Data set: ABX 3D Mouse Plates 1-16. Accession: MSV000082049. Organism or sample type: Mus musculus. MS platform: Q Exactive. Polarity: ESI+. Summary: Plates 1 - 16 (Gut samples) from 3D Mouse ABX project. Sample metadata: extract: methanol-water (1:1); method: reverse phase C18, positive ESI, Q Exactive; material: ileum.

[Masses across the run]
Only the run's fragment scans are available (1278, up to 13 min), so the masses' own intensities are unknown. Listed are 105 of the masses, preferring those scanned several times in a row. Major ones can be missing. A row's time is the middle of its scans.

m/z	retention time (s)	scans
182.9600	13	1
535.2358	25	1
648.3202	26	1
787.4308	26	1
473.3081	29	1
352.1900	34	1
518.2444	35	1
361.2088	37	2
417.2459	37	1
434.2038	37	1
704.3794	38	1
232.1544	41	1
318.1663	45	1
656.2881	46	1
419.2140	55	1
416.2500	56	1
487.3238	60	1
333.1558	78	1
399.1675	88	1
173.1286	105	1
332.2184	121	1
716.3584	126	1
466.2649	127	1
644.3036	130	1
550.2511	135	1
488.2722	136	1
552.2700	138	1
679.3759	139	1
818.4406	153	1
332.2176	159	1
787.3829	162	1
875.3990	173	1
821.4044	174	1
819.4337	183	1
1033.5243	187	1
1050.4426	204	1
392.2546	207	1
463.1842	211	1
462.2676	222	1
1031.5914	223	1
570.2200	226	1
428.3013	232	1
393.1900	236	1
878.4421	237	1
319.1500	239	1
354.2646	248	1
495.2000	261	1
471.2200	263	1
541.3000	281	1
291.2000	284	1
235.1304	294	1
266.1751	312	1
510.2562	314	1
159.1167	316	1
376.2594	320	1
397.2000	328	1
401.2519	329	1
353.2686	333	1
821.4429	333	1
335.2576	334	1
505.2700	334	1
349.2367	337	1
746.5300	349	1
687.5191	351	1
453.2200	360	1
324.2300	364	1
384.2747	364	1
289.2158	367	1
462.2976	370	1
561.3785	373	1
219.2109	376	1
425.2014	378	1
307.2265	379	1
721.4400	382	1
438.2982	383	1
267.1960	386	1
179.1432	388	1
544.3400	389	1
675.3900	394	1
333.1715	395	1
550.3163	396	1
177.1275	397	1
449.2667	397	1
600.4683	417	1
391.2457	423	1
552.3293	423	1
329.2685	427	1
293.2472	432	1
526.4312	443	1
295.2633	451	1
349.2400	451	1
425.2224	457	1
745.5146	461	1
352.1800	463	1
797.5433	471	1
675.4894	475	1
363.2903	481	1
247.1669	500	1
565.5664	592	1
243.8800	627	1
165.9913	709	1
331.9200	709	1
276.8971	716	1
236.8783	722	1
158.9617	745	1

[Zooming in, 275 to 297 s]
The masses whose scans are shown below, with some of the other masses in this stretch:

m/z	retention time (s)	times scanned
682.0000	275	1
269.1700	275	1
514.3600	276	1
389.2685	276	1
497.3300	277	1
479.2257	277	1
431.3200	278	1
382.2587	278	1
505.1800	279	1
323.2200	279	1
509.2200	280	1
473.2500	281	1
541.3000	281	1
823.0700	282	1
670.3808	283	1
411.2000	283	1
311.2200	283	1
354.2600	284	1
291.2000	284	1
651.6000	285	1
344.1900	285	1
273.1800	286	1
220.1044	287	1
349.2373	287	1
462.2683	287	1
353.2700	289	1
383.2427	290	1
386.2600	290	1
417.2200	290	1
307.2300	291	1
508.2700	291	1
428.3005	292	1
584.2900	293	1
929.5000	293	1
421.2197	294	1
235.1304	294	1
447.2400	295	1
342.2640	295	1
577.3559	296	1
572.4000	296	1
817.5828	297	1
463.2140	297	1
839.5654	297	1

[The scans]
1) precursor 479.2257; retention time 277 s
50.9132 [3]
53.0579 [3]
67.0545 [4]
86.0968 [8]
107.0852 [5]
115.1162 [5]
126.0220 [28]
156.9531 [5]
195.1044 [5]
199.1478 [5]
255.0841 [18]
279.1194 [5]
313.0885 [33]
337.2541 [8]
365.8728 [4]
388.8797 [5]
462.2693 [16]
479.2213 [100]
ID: Low-mass fragments fit 107.0852 C8H11+, 86.0968 C5H12N+, 67.0545 C5H7+. Often a marker: 86.0968 (leucine or isoleucine immonium); isomers are possible.

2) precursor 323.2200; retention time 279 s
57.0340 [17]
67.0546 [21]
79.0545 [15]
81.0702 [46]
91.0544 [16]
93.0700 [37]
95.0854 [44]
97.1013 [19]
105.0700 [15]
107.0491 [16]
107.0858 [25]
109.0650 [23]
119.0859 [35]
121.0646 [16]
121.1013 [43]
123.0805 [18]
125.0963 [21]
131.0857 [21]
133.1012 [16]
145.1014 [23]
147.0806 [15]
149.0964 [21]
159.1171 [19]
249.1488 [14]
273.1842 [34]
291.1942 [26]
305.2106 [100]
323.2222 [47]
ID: Composition C19H31O4+; not identified further.
Peaks: 57.0340 C3H5O+ | 67.0546 C5H7+ | 79.0545 C6H7+ | 81.0702 C6H9+ | 91.0544 C7H7+ | 93.0700 C7H9+ | 95.0854 C7H11+ | 97.1013 C7H13+ | 105.0700 C8H9+ | 107.0491 C7H7O+ | 107.0858 C8H11+ | 109.0650 C7H9O+ | 119.0859 C9H11+ | 121.0646 C8H9O+ | 121.1013 C9H13+ | 123.0805 C8H11O+ | 125.0963 C8H13O+ | 131.0857 C10H11+ | 133.1012 C10H13+ | 145.1014 C11H13+ | 147.0806 C10H11O+ | 149.0964 C10H13O+ | 159.1171 C12H15+ | 249.1488 C15H21O3+ (C4H10O lost) | 305.2106 C19H29O3+ (H2O lost) | 323.2222 C19H31O4+ precursor

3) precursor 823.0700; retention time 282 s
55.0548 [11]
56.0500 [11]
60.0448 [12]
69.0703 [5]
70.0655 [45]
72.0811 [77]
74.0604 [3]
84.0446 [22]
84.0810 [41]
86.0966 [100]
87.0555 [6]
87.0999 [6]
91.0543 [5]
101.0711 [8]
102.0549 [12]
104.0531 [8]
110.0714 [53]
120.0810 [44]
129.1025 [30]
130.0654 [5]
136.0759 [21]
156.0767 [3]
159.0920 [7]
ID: Low-mass fragments fit 159.0920 C10H11N2+, 136.0759 C8H10NO+, 130.0654 C9H8N+, 129.1025 C6H13N2O+, 120.0810 C8H10N+, 110.0714 C5H8N3+, 102.0549 C4H8NO2+, 101.0711 C4H9N2O+, 87.0555 C3H7N2O+, 86.0966 C5H12N+, 84.0810 C5H10N+, 84.0446 C4H6NO+, 72.0811 C4H10N+, 70.0655 C4H8N+, 69.0703 C5H9+, 60.0448 C2H6NO+, 56.0500 C3H6N+, 55.0548 C4H7+. Often a marker: 136.0759 (tyrosine immonium), 120.0810 (phenylalanine immonium), 110.0714 (histidine immonium); isomers are possible.

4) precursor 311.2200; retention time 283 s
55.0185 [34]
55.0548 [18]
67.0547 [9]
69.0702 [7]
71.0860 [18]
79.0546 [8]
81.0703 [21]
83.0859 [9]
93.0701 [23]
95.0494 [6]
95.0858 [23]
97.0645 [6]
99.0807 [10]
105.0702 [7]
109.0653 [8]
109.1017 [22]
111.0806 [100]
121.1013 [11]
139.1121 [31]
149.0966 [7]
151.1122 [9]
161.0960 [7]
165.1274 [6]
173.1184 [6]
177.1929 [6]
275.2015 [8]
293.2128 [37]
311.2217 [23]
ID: Composition C18H31O4+; not identified further.
Peaks: 55.0185 C3H3O+ | 55.0548 C4H7+ | 67.0547 C5H7+ | 69.0702 C5H9+ | 71.0860 C5H11+ | 79.0546 C6H7+ | 81.0703 C6H9+ | 83.0859 C6H11+ | 93.0701 C7H9+ | 95.0494 C6H7O+ | 95.0858 C7H11+ | 97.0645 C6H9O+ | 99.0807 C6H11O+ | 105.0702 C8H9+ | 109.0653 C7H9O+ | 109.1017 C8H13+ | 111.0806 C7H11O+ | 121.1013 C9H13+ | 139.1121 C9H15O+ | 149.0966 C10H13O+ | 151.1122 C10H15O+ | 161.0960 C11H13O+ | 165.1274 C11H17O+ | 173.1184 C9H17O3+ | 275.2015 C18H27O2+ (2 H2O lost) | 311.2217 C18H31O4+ precursor

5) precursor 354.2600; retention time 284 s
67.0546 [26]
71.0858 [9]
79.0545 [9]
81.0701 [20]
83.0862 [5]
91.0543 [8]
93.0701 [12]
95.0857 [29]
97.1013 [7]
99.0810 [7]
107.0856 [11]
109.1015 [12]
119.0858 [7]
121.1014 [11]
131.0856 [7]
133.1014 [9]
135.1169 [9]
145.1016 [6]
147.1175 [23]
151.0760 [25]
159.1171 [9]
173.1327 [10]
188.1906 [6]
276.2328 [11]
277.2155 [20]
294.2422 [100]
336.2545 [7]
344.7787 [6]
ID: Low-mass fragments fit 151.0760 C9H11O2+, 147.1175 C11H15+, 145.1016 C11H13+, 135.1169 C10H15+, 133.1014 C10H13+, 131.0856 C10H11+, 121.1014 C9H13+, 119.0858 C9H11+, 109.1015 C8H13+, 107.0856 C8H11+, 99.0810 C6H11O+, 97.1013 C7H13+, 95.0857 C7H11+, 93.0701 C7H9+, 91.0543 C7H7+, 83.0862 C6H11+, 81.0701 C6H9+, 79.0545 C6H7+, 71.0858 C5H11+, 67.0546 C5H7+.

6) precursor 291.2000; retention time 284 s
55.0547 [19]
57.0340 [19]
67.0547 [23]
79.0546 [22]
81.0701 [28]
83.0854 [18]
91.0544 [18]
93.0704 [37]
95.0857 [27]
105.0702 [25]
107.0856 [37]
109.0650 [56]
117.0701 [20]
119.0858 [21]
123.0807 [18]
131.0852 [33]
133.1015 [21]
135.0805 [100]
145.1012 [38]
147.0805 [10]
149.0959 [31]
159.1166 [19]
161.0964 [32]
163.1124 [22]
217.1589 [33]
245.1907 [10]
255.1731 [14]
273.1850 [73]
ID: Low-mass fragments fit 91.0544 C7H7+, 83.0854 C6H11+, 81.0701 C6H9+, 79.0546 C6H7+, 67.0547 C5H7+, 57.0340 C3H5O+, 55.0547 C4H7+. Often a marker: 91.0544 (benzyl or tropylium); isomers are possible.

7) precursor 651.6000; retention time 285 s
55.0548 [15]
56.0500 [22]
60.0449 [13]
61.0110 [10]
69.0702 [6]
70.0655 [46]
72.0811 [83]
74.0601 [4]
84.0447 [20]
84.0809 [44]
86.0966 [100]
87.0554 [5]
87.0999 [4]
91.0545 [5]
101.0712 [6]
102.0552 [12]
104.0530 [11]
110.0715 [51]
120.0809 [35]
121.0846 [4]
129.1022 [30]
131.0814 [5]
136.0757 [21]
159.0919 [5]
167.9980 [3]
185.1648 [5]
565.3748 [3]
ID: Low-mass fragments fit 159.0919 C10H11N2+, 136.0757 C8H10NO+, 129.1022 C6H13N2O+, 120.0809 C8H10N+, 110.0715 C5H8N3+, 102.0552 C4H8NO2+, 101.0712 C4H9N2O+, 87.0554 C3H7N2O+, 86.0966 C5H12N+, 84.0809 C5H10N+, 84.0447 C4H6NO+, 72.0811 C4H10N+, 70.0655 C4H8N+, 69.0702 C5H9+, 60.0449 C2H6NO+, 56.0500 C3H6N+, 55.0548 C4H7+. Often a marker: 136.0757 (tyrosine immonium), 120.0809 (phenylalanine immonium), 110.0715 (histidine immonium); isomers are possible.

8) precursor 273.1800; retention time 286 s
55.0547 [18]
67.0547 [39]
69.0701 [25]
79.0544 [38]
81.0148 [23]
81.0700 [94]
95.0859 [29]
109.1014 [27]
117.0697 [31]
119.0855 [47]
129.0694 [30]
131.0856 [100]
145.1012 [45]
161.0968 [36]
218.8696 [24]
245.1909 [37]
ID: Low-mass fragments fit 109.1014 C8H13+, 95.0859 C7H11+, 81.0700 C6H9+, 79.0544 C6H7+, 69.0701 C5H9+, 67.0547 C5H7+, 55.0547 C4H7+. Formula candidates: C13H25N2O4+ 0.38.

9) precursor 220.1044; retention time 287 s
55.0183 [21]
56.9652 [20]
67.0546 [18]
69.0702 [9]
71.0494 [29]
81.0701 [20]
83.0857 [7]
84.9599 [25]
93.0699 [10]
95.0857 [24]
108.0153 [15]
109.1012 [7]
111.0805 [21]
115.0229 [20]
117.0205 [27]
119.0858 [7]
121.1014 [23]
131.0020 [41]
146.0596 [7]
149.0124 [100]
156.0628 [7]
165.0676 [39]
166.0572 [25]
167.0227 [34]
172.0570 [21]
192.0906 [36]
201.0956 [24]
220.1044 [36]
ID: Low-mass fragments fit 111.0805 C7H11O+, 95.0857 C7H11+, 93.0699 C7H9+, 83.0857 C6H11+, 81.0701 C6H9+, 71.0494 C4H7O+, 69.0702 C5H9+, 67.0546 C5H7+, 55.0183 C3H3O+.

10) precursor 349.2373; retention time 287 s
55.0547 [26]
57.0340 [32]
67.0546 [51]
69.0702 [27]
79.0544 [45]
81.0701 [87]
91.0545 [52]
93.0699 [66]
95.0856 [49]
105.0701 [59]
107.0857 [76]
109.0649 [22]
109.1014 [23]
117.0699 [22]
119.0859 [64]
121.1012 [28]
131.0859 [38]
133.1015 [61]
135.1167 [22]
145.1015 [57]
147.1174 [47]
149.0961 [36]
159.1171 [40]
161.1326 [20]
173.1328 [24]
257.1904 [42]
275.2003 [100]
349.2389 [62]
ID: Composition C21H33O4+; not identified further.
Peaks: 55.0547 C4H7+ | 57.0340 C3H5O+ | 67.0546 C5H7+ | 69.0702 C5H9+ | 79.0544 C6H7+ | 81.0701 C6H9+ | 91.0545 C7H7+ | 93.0699 C7H9+ | 95.0856 C7H11+ | 105.0701 C8H9+ | 107.0857 C8H11+ | 109.0649 C7H9O+ | 109.1014 C8H13+ | 117.0699 C9H9+ | 119.0859 C9H11+ | 121.1012 C9H13+ | 131.0859 C10H11+ | 133.1015 C10H13+ | 135.1167 C10H15+ | 145.1015 C11H13+ | 147.1174 C11H15+ | 149.0961 C10H13O+ | 159.1171 C12H15+ | 161.1326 C12H17+ | 173.1328 C13H17+ | 257.1904 C18H25O+ (C3H8O3 lost) | 275.2003 C18H27O2+ (C3H6O2 lost) | 349.2389 C21H33O4+ precursor

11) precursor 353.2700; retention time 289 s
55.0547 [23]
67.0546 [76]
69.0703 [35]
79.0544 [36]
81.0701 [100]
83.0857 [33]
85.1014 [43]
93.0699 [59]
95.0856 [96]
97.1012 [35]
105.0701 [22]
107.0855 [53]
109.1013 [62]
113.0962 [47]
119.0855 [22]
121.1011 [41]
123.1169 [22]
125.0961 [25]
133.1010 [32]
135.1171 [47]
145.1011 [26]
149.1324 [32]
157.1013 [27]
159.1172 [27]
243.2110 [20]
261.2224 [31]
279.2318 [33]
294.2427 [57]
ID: Tentatively the lipid MG 18:3 (C21H36O4, [M+H]+).
Peaks: 55.0547 C4H7+ | 67.0546 C5H7+ | 69.0703 C5H9+ | 79.0544 C6H7+ | 81.0701 C6H9+ | 83.0857 C6H11+ | 85.1014 C6H13+ | 93.0699 C7H9+ | 95.0856 C7H11+ | 97.1012 C7H13+ | 105.0701 C8H9+ | 107.0855 C8H11+ | 109.1013 C8H13+ | 113.0962 C7H13O+ | 119.0855 C9H11+ | 121.1011 C9H13+ | 123.1169 C9H15+ | 125.0961 C8H13O+ | 133.1010 C10H13+ | 135.1171 C10H15+ | 145.1011 C11H13+ | 149.1324 C11H17+ | 157.1013 C12H13+ | 159.1172 C12H15+ | 243.2110 C18H27+ | 261.2224 C18H29O+ (C3H8O3 lost) | 279.2318 C18H31O2+ (C3H6O2 lost)

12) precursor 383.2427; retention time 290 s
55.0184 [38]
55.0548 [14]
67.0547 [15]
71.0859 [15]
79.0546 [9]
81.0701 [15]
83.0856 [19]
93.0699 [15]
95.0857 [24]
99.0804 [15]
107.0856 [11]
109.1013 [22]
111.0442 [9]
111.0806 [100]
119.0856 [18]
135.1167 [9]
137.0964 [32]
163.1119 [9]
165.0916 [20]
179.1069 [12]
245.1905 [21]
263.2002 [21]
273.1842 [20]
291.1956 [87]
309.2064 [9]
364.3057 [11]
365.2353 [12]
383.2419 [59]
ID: Composition C21H35O6+; not identified further.
Peaks: 55.0184 C3H3O+ | 55.0548 C4H7+ | 67.0547 C5H7+ | 71.0859 C5H11+ | 79.0546 C6H7+ | 81.0701 C6H9+ | 83.0856 C6H11+ | 93.0699 C7H9+ | 95.0857 C7H11+ | 99.0804 C6H11O+ | 107.0856 C8H11+ | 109.1013 C8H13+ | 111.0442 C6H7O2+ | 111.0806 C7H11O+ | 119.0856 C9H11+ | 135.1167 C10H15+ | 137.0964 C9H13O+ | 163.1119 C11H15O+ | 165.0916 C10H13O2+ | 179.1069 C11H15O2+ | 245.1905 C17H25O+ | 263.2002 C17H27O2+ | 291.1956 C18H27O3+ (C3H8O3 lost) | 309.2064 C18H29O4+ (C3H6O2 lost) | 383.2419 C21H35O6+ precursor

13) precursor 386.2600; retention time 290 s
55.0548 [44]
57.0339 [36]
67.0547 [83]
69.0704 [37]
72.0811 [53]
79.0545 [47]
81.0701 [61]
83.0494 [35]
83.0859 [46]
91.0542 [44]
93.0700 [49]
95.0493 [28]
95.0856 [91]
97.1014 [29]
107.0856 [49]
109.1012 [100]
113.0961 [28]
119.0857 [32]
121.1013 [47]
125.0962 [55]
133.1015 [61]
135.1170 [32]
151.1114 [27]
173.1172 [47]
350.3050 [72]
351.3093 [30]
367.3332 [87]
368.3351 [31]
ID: Low-mass fragments fit 173.1172 C9H17O3+, 135.1170 C10H15+, 133.1015 C10H13+, 125.0962 C8H13O+, 121.1013 C9H13+, 119.0857 C9H11+, 113.0961 C7H13O+, 109.1012 C8H13+, 107.0856 C8H11+, 97.1014 C7H13+, 95.0856 C7H11+, 95.0493 C6H7O+, 93.0700 C7H9+, 91.0542 C7H7+, 83.0859 C6H11+, 83.0494 C5H7O+, 81.0701 C6H9+, 79.0545 C6H7+, 72.0811 C4H10N+, 69.0704 C5H9+, 67.0547 C5H7+, 57.0339 C3H5O+, 55.0548 C4H7+. Often a marker: 91.0542 (benzyl or tropylium); isomers are possible.

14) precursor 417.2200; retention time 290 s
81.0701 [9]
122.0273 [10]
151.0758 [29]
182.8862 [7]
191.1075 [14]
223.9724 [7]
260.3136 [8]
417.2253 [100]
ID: Low-mass fragments fit 151.0758 C9H11O2+, 81.0701 C6H9+. Formula candidates: C23H33N2O3S+ 0.08.

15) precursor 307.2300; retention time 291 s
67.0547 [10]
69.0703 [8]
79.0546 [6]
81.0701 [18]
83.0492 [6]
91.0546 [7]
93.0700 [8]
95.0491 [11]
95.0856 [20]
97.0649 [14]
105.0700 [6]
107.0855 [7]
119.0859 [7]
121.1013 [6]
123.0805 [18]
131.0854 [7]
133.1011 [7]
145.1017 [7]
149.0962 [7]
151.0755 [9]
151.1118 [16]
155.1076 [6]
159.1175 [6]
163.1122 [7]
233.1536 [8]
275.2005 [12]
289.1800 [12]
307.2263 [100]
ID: Formula candidates: C16H35O3S+ 0.74. The first would be C16H34O3S as [M+H]+. If C16H35O3S+: fragment formulas: 155.1076 C9H15O2+, 151.1118 C10H15O+, 133.1011 C10H13+, 123.0805 C8H11O+, 121.1013 C9H13+, 119.0859 C9H11+, 107.0855 C8H11+, 105.0700 C8H9+, 97.0649 C6H9O+, 95.0856 C7H11+, 95.0491 C6H7O+, 93.0700 C7H9+, 91.0546 C7H7+, 83.0492 C5H7O+, 81.0701 C6H9+, 79.0546 C6H7+, 69.0703 C5H9+, 67.0547 C5H7+.

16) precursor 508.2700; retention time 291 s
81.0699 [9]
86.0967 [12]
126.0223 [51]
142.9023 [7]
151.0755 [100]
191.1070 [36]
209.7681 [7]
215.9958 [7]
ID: Low-mass fragments fit 86.0967 C5H12N+, 81.0699 C6H9+. Formula candidates: C25H43NNaO6S+ 0.27.

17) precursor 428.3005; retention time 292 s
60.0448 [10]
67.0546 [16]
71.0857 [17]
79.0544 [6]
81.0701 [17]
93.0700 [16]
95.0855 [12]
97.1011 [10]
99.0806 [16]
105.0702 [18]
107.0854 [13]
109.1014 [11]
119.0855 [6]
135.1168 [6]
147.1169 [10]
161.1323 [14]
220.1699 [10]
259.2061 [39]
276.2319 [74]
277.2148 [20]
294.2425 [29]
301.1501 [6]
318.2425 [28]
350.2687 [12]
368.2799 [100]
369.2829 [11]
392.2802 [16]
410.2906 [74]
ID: Composition C23H42NO6+; not identified further.
Peaks: 60.0448 C2H6NO+ | 67.0546 C5H7+ | 71.0857 C5H11+ | 79.0544 C6H7+ | 81.0701 C6H9+ | 93.0700 C7H9+ | 95.0855 C7H11+ | 97.1011 C7H13+ | 99.0806 C6H11O+ | 105.0702 C8H9+ | 107.0854 C8H11+ | 109.1014 C8H13+ | 119.0855 C9H11+ | 135.1168 C10H15+ | 147.1169 C11H15+ | 161.1323 C12H17+ | 220.1699 C14H22NO+ | 276.2319 C18H30NO+ | 294.2425 C18H32NO2+ | 318.2425 C20H32NO2+ | 350.2687 C21H36NO3+ (C2H6O3 lost) | 368.2799 C21H38NO4+ (C2H4O2 lost) | 392.2802 C23H38NO4+ (2 H2O lost) | 410.2906 C23H40NO5+ (H2O lost)

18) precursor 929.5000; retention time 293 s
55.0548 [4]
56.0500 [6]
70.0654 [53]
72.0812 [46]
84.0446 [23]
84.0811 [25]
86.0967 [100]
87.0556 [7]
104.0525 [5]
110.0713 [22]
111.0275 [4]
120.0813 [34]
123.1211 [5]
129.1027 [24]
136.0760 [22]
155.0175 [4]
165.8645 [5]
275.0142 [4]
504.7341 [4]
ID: Low-mass fragments fit 136.0760 C8H10NO+, 129.1027 C6H13N2O+, 120.0813 C8H10N+, 110.0713 C5H8N3+, 87.0556 C3H7N2O+, 86.0967 C5H12N+, 84.0811 C5H10N+, 84.0446 C4H6NO+, 72.0812 C4H10N+, 70.0654 C4H8N+, 56.0500 C3H6N+. Often a marker: 136.0760 (tyrosine immonium), 120.0813 (phenylalanine immonium), 110.0713 (histidine immonium); isomers are possible.

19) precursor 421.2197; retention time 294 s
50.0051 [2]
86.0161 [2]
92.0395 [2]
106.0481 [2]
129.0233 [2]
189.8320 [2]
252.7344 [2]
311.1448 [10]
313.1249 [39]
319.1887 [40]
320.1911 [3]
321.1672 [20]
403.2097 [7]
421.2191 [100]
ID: Tentative composition C21H34NaO7+.
Peaks: 319.1887 C17H28NaO4+ | 321.1672 C16H26NaO5+ | 403.2097 C21H32NaO6+ (H2O lost) | 421.2191 C21H34NaO7+ precursor

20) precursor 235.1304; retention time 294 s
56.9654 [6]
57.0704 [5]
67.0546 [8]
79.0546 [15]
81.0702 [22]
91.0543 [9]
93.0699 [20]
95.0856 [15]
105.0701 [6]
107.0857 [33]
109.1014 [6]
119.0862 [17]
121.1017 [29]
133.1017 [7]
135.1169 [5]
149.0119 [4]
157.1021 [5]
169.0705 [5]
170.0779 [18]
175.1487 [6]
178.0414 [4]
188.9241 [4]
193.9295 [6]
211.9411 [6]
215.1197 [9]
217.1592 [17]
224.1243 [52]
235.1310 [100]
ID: Tentative composition C12H20NaO3+.
Peaks: 57.0704 C4H9+ | 67.0546 C5H7+ | 79.0546 C6H7+ | 81.0702 C6H9+ | 91.0543 C7H7+ | 93.0699 C7H9+ | 95.0856 C7H11+ | 105.0701 C8H9+ | 107.0857 C8H11+ | 109.1014 C8H13+ | 119.0862 C9H11+ | 121.1017 C9H13+ | 133.1017 C10H13+ | 135.1169 C10H15+ | 157.1021 C12H13+ | 235.1310 C12H20NaO3+ precursor

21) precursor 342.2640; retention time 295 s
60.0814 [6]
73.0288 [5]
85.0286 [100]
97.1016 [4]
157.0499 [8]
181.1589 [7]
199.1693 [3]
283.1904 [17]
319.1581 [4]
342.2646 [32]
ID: acylcarnitine; CAR 12:1; C19H35NO4; [M+H]+.
Peaks: 60.0814 C3H10N+ | 73.0288 C3H5O2+ | 85.0286 C4H5O2+ | 157.0499 C7H9O4+ | 181.1589 C12H21O+ | 283.1904 C16H27O4+ (C3H9N lost) | 342.2646 C19H36NO4+ precursor

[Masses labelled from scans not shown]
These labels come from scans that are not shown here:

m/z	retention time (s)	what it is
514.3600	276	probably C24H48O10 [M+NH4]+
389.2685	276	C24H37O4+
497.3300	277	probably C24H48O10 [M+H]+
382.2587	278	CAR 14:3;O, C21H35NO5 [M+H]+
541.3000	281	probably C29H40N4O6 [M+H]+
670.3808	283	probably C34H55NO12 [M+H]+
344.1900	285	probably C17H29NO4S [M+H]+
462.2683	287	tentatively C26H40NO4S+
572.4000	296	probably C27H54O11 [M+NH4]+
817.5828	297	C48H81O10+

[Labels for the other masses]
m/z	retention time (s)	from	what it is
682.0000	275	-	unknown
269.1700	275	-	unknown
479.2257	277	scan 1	unknown
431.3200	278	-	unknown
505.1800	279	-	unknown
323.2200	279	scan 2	C19H31O4+
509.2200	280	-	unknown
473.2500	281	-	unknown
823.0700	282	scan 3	unknown
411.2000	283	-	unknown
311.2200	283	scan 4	C18H31O4+
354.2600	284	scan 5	unknown
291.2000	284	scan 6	unknown
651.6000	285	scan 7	unknown
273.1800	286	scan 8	unknown
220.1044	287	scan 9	unknown
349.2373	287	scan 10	C21H33O4+
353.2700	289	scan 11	tentatively MG 18:3, C21H36O4 [M+H]+
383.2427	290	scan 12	C21H35O6+
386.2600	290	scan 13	unknown
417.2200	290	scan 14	unknown
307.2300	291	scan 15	unknown
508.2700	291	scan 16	unknown
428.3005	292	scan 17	C23H42NO6+
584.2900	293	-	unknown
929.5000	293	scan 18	unknown
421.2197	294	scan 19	tentatively C21H34NaO7+
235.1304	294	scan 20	tentatively C12H20NaO3+
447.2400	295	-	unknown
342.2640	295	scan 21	CAR 12:1, C19H35NO4 [M+H]+
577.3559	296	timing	probably [M+Na]+ of the molecule that gives 572.4000 (C27H54O11)
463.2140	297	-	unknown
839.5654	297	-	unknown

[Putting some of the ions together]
- At 296 s, 2 masses probably come from one molecule, C27H54O11: 572.4000 [M+NH4]+ and 577.3559 [M+Na]+.